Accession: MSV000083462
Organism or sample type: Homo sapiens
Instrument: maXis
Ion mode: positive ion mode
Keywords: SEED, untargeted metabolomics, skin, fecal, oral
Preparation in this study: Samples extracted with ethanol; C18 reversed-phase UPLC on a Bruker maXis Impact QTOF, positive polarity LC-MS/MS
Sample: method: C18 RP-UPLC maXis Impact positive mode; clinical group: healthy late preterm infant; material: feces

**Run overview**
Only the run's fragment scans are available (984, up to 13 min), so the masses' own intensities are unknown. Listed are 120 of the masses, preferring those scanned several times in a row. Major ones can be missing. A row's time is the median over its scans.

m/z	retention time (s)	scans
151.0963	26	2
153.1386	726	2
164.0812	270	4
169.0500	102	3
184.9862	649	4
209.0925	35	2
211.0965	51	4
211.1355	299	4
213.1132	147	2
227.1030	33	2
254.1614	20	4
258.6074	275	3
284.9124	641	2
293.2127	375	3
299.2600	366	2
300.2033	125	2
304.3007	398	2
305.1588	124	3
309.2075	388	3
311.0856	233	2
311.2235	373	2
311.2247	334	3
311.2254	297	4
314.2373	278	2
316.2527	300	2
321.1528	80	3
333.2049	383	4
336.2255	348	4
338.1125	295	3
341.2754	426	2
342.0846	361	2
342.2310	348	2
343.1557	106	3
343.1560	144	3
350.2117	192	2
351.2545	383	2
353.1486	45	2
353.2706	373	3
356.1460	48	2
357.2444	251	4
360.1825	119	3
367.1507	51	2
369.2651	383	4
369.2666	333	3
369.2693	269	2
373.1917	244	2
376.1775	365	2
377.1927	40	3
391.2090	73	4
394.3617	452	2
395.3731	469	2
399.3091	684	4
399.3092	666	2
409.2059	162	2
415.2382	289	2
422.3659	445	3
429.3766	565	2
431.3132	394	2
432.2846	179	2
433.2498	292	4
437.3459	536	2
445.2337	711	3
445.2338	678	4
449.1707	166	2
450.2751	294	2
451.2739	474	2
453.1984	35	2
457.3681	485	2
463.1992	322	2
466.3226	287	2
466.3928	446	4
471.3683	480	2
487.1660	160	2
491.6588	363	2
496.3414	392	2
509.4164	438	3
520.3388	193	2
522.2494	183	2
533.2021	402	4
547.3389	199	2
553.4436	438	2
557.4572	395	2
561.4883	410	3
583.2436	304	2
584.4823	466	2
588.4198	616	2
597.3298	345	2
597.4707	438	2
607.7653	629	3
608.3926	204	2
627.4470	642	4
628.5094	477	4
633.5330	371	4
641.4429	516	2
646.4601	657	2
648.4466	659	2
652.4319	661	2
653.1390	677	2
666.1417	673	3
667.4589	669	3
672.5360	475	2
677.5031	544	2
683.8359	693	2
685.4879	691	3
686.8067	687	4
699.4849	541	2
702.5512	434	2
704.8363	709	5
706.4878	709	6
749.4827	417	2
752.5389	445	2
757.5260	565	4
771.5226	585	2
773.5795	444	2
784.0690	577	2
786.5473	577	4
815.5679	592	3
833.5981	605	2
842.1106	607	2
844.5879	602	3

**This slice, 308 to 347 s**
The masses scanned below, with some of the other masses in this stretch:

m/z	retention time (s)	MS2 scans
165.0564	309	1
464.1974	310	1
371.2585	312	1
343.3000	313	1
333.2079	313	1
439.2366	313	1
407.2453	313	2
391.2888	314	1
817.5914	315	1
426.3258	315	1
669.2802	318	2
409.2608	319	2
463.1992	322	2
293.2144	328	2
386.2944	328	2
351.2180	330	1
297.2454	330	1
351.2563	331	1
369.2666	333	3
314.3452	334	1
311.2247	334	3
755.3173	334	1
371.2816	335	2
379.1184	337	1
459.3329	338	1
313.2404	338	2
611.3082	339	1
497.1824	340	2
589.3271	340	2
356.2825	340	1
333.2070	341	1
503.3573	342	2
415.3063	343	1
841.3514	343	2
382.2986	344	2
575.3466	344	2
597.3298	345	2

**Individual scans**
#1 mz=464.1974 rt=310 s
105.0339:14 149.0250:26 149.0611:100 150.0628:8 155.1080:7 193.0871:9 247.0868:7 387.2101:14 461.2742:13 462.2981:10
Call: C23H30NO9+; most likely C23H26O9 as [M+NH4]+. No structure assigned. Likely class: Benzene and substituted derivatives. A better scan would help confirm this.
Possible structures for C23H26O9 [M+NH4]+ (probability):
  O=C(OCCOCCOC(=O)c1ccccc1C(=O)OCCOCCO)c1ccccc1 (in silico) (0.07)
  O=C(OCCOCCOCCOCCOC(=O)c1ccccc1C(=O)O)c1ccccc1 (in silico) (0.06)
  not listed (0.87)
Assigned peaks:
  193.0871 = C11H13O3+
  155.1080 = C9H15O2+
  149.0611 = C9H9O2+
  149.0250 = C8H5O3+
  105.0339 = C7H5O+

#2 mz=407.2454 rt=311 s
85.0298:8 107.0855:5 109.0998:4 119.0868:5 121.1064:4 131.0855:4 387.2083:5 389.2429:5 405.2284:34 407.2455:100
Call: Small ions: 85.0298 C4H5O2+. Formula candidates: C23H35O6+ 0.47; C24H31N4O2+ 0.11. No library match.

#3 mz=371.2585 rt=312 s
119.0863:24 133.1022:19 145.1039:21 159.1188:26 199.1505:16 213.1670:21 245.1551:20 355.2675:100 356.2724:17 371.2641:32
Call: Ion formula probably C24H35O3+.
Assigned peaks:
  245.1551 = C16H21O2+ (loss of C8H14O)
  199.1505 = C15H19+ (loss of C9H16O3)
  159.1188 = C12H15+
  133.1022 = C10H13+
  119.0863 = C9H11+

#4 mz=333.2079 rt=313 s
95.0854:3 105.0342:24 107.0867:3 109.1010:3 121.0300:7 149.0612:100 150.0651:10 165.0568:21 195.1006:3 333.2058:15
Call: Ion formula probably C18H30NaO4+. This ion alone may not settle the call.
Assigned peaks:
  333.2058 = precursor
  165.0568 = C9H9O3+
  149.0612 = C9H9O2+
  121.0300 = C7H5O2+
  105.0342 = C7H5O+

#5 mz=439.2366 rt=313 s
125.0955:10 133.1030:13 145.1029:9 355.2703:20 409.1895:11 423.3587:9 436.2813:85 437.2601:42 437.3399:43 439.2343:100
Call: Formula: undetermined. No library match.

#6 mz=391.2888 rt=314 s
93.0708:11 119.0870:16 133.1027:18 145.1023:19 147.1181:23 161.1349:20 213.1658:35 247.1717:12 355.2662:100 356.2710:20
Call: C24H39O4+; most likely C24H38O4 as [M+H]+. No structure assigned. Likely class: Steroids and steroid derivatives. A better scan would help confirm this.
Possible structures (probability):
  CC(CCC(=O)O)C1CCC2C3CC(=O)C4CC(O)CCC4(C)C3CCC12C as [M+H]+ (0.13)
  3beta,7beta-Dihydroxychol-5-en-24-oic Acid, CC(CCC(=O)O)C1CCC2C3C(O)C=C4CC(O)CCC4(C)C3CCC12C as [M+H]+ (0.05)
  Muricholic acid, CC(CCC(=O)O)C1CCC2C3C(O)C(O)C4CC(O)CCC4(C)C3CCC12C as [M+H-H2O]+ (0.03)
  12alpha-hydroxy-3-oxo-5beta-cholan-24-oate, CC(CCC(=O)O)C1CCC2C3CCC4CC(=O)CCC4(C)C3CC(O)C12C as [M+H]+ (0.03)
  not listed (0.76)
Assigned peaks:
  355.2662 = C24H35O2+ (loss of 2 H2O)
  247.1717 = C16H23O2+ (loss of C8H16O2)
  213.1658 = C16H21+ (loss of C8H18O4)
  147.1181 = C11H15+
  145.1023 = C11H13+
  133.1027 = C10H13+
  119.0870 = C9H11+
  93.0708 = C7H9+

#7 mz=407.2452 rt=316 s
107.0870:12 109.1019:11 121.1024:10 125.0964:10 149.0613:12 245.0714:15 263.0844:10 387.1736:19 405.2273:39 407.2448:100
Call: Small ions: 121.1024 C9H13+, 109.1019 C8H13+, 107.0870 C8H11+. Formula: undetermined. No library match.

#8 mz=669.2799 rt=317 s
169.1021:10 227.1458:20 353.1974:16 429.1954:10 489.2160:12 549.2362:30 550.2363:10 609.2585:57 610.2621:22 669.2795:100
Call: Ion formula probably C30H46NaO15+. A better scan would help confirm this.
Assigned peaks:
  669.2795 = precursor
  429.1954 = C17H33O12+
  227.1458 = C16H19O+
  169.1021 = C13H13+

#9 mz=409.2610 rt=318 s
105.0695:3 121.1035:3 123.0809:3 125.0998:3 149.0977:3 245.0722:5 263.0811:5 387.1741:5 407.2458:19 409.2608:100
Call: Ion formula probably C23H37O6+. A better scan would help confirm this.

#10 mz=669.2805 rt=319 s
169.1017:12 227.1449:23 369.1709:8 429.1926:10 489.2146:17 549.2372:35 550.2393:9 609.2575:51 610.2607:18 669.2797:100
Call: Ion formula probably C30H46NaO15+.
Assigned peaks:
  669.2797 = precursor
  369.1709 = C20H26NaO5+
  227.1449 = C16H19O+
  169.1017 = C13H13+

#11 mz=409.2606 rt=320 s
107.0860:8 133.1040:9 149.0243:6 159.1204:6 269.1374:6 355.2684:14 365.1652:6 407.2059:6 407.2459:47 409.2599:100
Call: Ion formula probably C23H37O6+. A better scan would help confirm this.

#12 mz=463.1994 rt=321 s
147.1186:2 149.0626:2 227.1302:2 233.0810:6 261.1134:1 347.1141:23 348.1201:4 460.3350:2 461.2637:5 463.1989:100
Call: C22H32NaO9+; most likely C22H32O9 as [M+Na]+. No structure assigned. A better scan would help confirm this.
Assigned peaks:
  463.1989 = precursor
  347.1141 = C16H20NaO7+ (loss of C6H12O2)
  261.1134 = C15H17O4+
  227.1302 = C12H19O4+
  147.1186 = C11H15+

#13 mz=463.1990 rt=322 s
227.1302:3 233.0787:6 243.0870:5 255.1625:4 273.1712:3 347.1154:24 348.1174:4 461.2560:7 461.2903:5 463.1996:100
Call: Ion formula probably C22H32NaO9+. A better scan would help confirm this.

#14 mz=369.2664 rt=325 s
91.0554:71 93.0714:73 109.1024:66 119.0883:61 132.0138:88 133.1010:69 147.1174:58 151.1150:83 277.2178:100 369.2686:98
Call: Ion formula probably C21H37O5+.
Assigned peaks:
  369.2686 = precursor
  277.2178 = C18H29O2+ (loss of C3H8O3)
  147.1174 = C11H15+
  133.1010 = C10H13+
  109.1024 = C8H13+
  93.0714 = C7H9+
  91.0554 = C7H7+

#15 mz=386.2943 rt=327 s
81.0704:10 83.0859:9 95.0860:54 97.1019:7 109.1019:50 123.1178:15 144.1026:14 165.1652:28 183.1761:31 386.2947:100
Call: C21H40NO5+; most likely C21H39NO5 as [M+H]+. No structure assigned.
Assigned peaks:
  386.2947 = precursor
  183.1761 = C12H23O+
  165.1652 = C12H21+
  144.1026 = C7H14NO2+
  123.1178 = C9H15+
  109.1019 = C8H13+
  97.1019 = C7H13+
  95.0860 = C7H11+
  83.0859 = C6H11+
  81.0704 = C6H9+

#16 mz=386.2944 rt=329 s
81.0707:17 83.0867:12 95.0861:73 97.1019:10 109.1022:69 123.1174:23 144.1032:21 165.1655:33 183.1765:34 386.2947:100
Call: C21H40NO5+; most likely C21H39NO5 as [M+H]+. No structure assigned.
Assigned peaks:
  386.2947 = precursor
  183.1765 = C12H23O+
  165.1655 = C12H21+
  144.1032 = C7H14NO2+
  123.1174 = C9H15+
  109.1022 = C8H13+
  97.1019 = C7H13+
  95.0861 = C7H11+
  83.0867 = C6H11+
  81.0707 = C6H9+

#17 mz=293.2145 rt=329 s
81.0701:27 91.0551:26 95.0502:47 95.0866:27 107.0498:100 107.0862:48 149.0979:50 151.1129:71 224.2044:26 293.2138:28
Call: Composition C18H29O3+; not identified further. Likely class: Fatty Acyls. A better scan would help confirm this.
Assigned peaks:
  293.2138 = precursor
  151.1129 = C10H15O+ (loss of C8H14O2)
  149.0979 = C10H13O+ (loss of C8H16O2)
  107.0862 = C8H11+ (loss of C10H18O3)
  107.0498 = C7H7O+ (loss of C11H22O2)
  95.0866 = C7H11+ (loss of C11H18O3)
  95.0502 = C6H7O+ (loss of C12H22O2)
  91.0551 = C7H7+
  81.0701 = C6H9+

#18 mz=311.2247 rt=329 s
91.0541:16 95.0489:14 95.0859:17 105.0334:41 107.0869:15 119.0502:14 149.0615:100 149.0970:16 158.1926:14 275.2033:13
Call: Composition C18H31O4+; not identified further. A better scan would help confirm this.
Assigned peaks:
  275.2033 = C18H27O2+ (loss of 2 H2O)
  149.0970 = C10H13O+ (loss of C8H18O3)
  149.0615 = C9H9O2+
  119.0502 = C8H7O+
  107.0869 = C8H11+
  105.0334 = C7H5O+
  95.0859 = C7H11+
  95.0489 = C6H7O+
  91.0541 = C7H7+

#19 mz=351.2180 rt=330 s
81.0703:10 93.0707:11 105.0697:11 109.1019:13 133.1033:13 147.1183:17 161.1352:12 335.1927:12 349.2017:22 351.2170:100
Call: C20H31O5+; most likely C20H30O5 as [M+H]+. No structure assigned.
Assigned peaks:
  351.2170 = precursor
  147.1183 = C11H15+
  133.1033 = C10H13+
  109.1019 = C8H13+
  105.0697 = C8H9+
  93.0707 = C7H9+
  81.0703 = C6H9+

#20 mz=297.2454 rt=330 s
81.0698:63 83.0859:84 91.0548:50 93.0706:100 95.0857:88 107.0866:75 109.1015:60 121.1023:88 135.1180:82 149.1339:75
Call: Tentatively the lipid FA 18:2;O (C18H32O3, [M+H]+).
Assigned peaks:
  149.1339 = C11H17+ (loss of C7H16O3)
  135.1180 = C10H15+ (loss of C8H18O3)
  121.1023 = C9H13+ (loss of C9H20O3)
  109.1015 = C8H13+ (loss of C10H20O3)
  107.0866 = C8H11+ (loss of C10H22O3)
  95.0857 = C7H11+
  93.0706 = C7H9+
  91.0548 = C7H7+
  83.0859 = C6H11+
  81.0698 = C6H9+

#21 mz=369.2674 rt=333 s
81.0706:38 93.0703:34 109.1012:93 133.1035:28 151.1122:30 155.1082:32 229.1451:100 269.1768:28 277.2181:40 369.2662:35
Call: Ion formula probably C21H37O5+. This ion alone may not settle the call.
Assigned peaks:
  369.2662 = precursor
  277.2181 = C18H29O2+ (loss of C3H8O3)
  269.1768 = C15H25O4+ (loss of C6H12O)
  229.1451 = C12H21O4+ (loss of C9H16O)
  155.1082 = C9H15O2+
  151.1122 = C10H15O+
  109.1012 = C8H13+
  93.0703 = C7H9+
  81.0706 = C6H9+

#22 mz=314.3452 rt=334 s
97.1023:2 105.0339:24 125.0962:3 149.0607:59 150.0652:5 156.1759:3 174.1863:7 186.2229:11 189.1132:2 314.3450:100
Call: Ion formula probably C20H44NO+. A better scan would help confirm this.

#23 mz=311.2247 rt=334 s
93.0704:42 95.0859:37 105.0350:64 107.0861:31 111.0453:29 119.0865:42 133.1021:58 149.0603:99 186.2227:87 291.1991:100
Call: Ion formula probably C18H31O4+.
Assigned peaks:
  149.0603 = C9H9O2+
  133.1021 = C10H13+ (loss of C8H18O4)
  119.0865 = C9H11+ (loss of C9H20O4)
  111.0453 = C6H7O2+
  107.0861 = C8H11+
  105.0350 = C7H5O+
  95.0859 = C7H11+
  93.0704 = C7H9+

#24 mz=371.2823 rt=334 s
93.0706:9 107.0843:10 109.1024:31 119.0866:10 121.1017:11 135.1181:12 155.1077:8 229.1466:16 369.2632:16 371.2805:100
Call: Ion formula probably C21H39O5+. A better scan would help confirm this.
Assigned peaks:
  371.2805 = precursor
  155.1077 = C9H15O2+
  135.1181 = C10H15+
  121.1017 = C9H13+
  119.0866 = C9H11+
  109.1024 = C8H13+
  107.0843 = C8H11+
  93.0706 = C7H9+

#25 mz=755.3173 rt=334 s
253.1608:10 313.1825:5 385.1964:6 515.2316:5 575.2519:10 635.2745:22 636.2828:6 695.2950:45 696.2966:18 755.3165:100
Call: Ion formula probably C34H52NaO17+.
Assigned peaks:
  755.3165 = precursor
  253.1608 = C18H21O+

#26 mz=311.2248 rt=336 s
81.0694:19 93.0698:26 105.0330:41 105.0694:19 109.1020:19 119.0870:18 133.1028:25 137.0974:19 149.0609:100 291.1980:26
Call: Ion formula probably C18H31O4+.
Possible structures for C18H30O4 [M+H]+ (probability):
  Sterebin A, CC(=O)C=CC1C(C)(O)C(O)C(O)C2C(C)(C)CCCC21C (0.15)
  not listed (0.85)
Assigned peaks:
  149.0609 = C9H9O2+
  137.0974 = C9H13O+ (loss of C9H18O3)
  133.1028 = C10H13+ (loss of C8H18O4)
  119.0870 = C9H11+ (loss of C9H20O4)
  109.1020 = C8H13+
  105.0694 = C8H9+
  105.0330 = C7H5O+
  93.0698 = C7H9+
  81.0694 = C6H9+

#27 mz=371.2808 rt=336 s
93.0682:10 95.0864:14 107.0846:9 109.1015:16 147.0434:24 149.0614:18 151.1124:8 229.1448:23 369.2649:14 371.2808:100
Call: Ion formula probably C21H39O5+. A better scan would help confirm this.
Assigned peaks:
  371.2808 = precursor
  229.1448 = C12H21O4+ (loss of C9H18O)
  151.1124 = C10H15O+
  149.0614 = C9H9O2+
  147.0434 = C9H7O2+
  109.1015 = C8H13+
  107.0846 = C8H11+
  95.0864 = C7H11+
  93.0682 = C7H9+

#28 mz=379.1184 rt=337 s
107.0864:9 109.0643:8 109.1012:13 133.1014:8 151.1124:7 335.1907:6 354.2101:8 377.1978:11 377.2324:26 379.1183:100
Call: Ion formula probably C20H20NaO6+. A better scan would help confirm this.
Assigned peaks:
  379.1183 = precursor
  151.1124 = C10H15O+
  133.1014 = C10H13+
  109.1012 = C8H13+
  107.0864 = C8H11+

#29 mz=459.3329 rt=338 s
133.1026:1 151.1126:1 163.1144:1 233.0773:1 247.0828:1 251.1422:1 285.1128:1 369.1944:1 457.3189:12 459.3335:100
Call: Formula: undetermined. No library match.

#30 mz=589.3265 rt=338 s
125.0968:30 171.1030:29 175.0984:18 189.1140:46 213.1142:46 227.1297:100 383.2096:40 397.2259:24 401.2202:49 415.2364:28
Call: Ion formula probably C29H49O12+. This ion alone may not settle the call.
Assigned peaks:
  415.2364 = C21H35O8+ (loss of C8H14O4)
  401.2202 = C20H33O8+ (loss of C9H16O4)
  397.2259 = C21H33O7+ (loss of C8H16O5)
  383.2096 = C20H31O7+
  227.1297 = C12H19O4+
  213.1142 = C11H17O4+
  189.1140 = C9H17O4+
  175.0984 = C8H15O4+
  171.1030 = C9H15O3+
  125.0968 = C8H13O+

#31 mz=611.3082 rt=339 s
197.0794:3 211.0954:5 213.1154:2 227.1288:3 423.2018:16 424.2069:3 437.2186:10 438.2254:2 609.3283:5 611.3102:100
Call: Ion formula probably C29H48NaO12+.
Assigned peaks:
  611.3102 = precursor
  227.1288 = C12H19O4+

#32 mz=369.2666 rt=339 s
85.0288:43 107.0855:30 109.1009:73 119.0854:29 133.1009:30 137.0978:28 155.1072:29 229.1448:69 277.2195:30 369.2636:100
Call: C21H37O5+; most likely C21H36O5 as [M+H]+. No structure assigned.
Assigned peaks:
  369.2636 = precursor
  277.2195 = C18H29O2+ (loss of C3H8O3)
  229.1448 = C12H21O4+ (loss of C9H16O)
  155.1072 = C9H15O2+
  137.0978 = C9H13O+
  133.1009 = C10H13+
  119.0854 = C9H11+
  109.1009 = C8H13+
  107.0855 = C8H11+
  85.0288 = C4H5O2+

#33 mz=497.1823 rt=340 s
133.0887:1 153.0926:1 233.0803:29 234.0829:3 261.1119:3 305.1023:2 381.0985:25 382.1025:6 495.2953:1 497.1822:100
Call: C25H30NaO9+; most likely C25H30O9 as [M+Na]+. No structure assigned. Likely class: Benzene and substituted derivatives.
Assigned peaks:
  497.1822 = precursor
  381.0985 = C19H18NaO7+ (loss of C6H12O2)

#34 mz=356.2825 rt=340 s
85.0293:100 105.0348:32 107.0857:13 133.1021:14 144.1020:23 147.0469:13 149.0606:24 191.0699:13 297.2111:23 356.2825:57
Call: Composition C20H38NO4+; not identified further. Likely class: Fatty Acyls.
Assigned peaks:
  356.2825 = precursor
  149.0606 = C9H9O2+
  144.1020 = C7H14NO2+
  133.1021 = C10H13+
  107.0857 = C8H11+
  105.0348 = C7H5O+
  85.0293 = C4H5O2+

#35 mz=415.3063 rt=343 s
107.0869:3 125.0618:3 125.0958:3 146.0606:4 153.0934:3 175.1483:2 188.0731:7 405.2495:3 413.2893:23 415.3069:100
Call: Small ions: 125.0618 C7H9O2+, 107.0869 C8H11+. Formula: undetermined. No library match.

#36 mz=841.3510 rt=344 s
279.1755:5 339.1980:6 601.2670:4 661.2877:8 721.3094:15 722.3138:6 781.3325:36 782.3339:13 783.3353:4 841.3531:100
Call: Neutral losses: C2H4O2 to 781.3325, C6H12O6 to 661.2877. Formula: undetermined. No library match.

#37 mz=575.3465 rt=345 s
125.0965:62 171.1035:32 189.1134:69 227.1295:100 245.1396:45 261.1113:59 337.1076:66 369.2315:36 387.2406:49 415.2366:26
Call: Ion formula probably C29H51O11+.
Assigned peaks:
  415.2366 = C21H35O8+ (loss of C8H16O3)
  387.2406 = C20H35O7+ (loss of C9H16O4)
  369.2315 = C20H33O6+
  261.1113 = C15H17O4+
  245.1396 = C12H21O5+
  227.1295 = C12H19O4+
  189.1134 = C9H17O4+
  171.1035 = C9H15O3+
  125.0965 = C8H13O+

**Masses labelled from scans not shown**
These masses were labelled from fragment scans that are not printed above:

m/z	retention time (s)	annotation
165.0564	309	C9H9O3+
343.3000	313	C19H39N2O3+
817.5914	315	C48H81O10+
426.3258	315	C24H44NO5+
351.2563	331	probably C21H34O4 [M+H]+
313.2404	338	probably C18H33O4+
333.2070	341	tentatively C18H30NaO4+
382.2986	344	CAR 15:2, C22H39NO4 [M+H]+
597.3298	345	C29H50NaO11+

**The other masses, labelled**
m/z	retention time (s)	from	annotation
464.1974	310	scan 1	probably C23H26O9 [M+NH4]+
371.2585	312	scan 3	tentatively C24H35O3+
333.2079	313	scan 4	tentatively C18H30NaO4+
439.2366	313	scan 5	unlabelled
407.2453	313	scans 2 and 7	unlabelled
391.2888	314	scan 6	probably C24H38O4 [M+H]+
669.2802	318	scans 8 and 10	tentatively C30H46NaO15+
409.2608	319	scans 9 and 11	tentatively C23H37O6+
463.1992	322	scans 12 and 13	probably C22H32O9 [M+Na]+
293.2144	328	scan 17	probably C18H29O3+
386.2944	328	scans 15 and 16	probably C21H39NO5 [M+H]+
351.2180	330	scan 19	probably C20H30O5 [M+H]+
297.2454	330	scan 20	tentatively FA 18:2;O, C18H32O3 [M+H]+
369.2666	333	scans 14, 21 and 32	probably C21H36O5 [M+H]+
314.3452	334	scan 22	tentatively C20H44NO+
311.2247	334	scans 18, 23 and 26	probably C18H31O4+
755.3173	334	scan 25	tentatively C34H52NaO17+
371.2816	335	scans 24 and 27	tentatively C21H39O5+
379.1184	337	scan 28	tentatively C20H20NaO6+
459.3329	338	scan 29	unlabelled
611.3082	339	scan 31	tentatively C29H48NaO12+
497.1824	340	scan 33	probably C25H30O9 [M+Na]+
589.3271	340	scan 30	tentatively C29H49O12+
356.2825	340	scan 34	C20H38NO4+
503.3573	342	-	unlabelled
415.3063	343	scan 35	unlabelled
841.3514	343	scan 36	unlabelled
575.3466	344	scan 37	tentatively C29H51O11+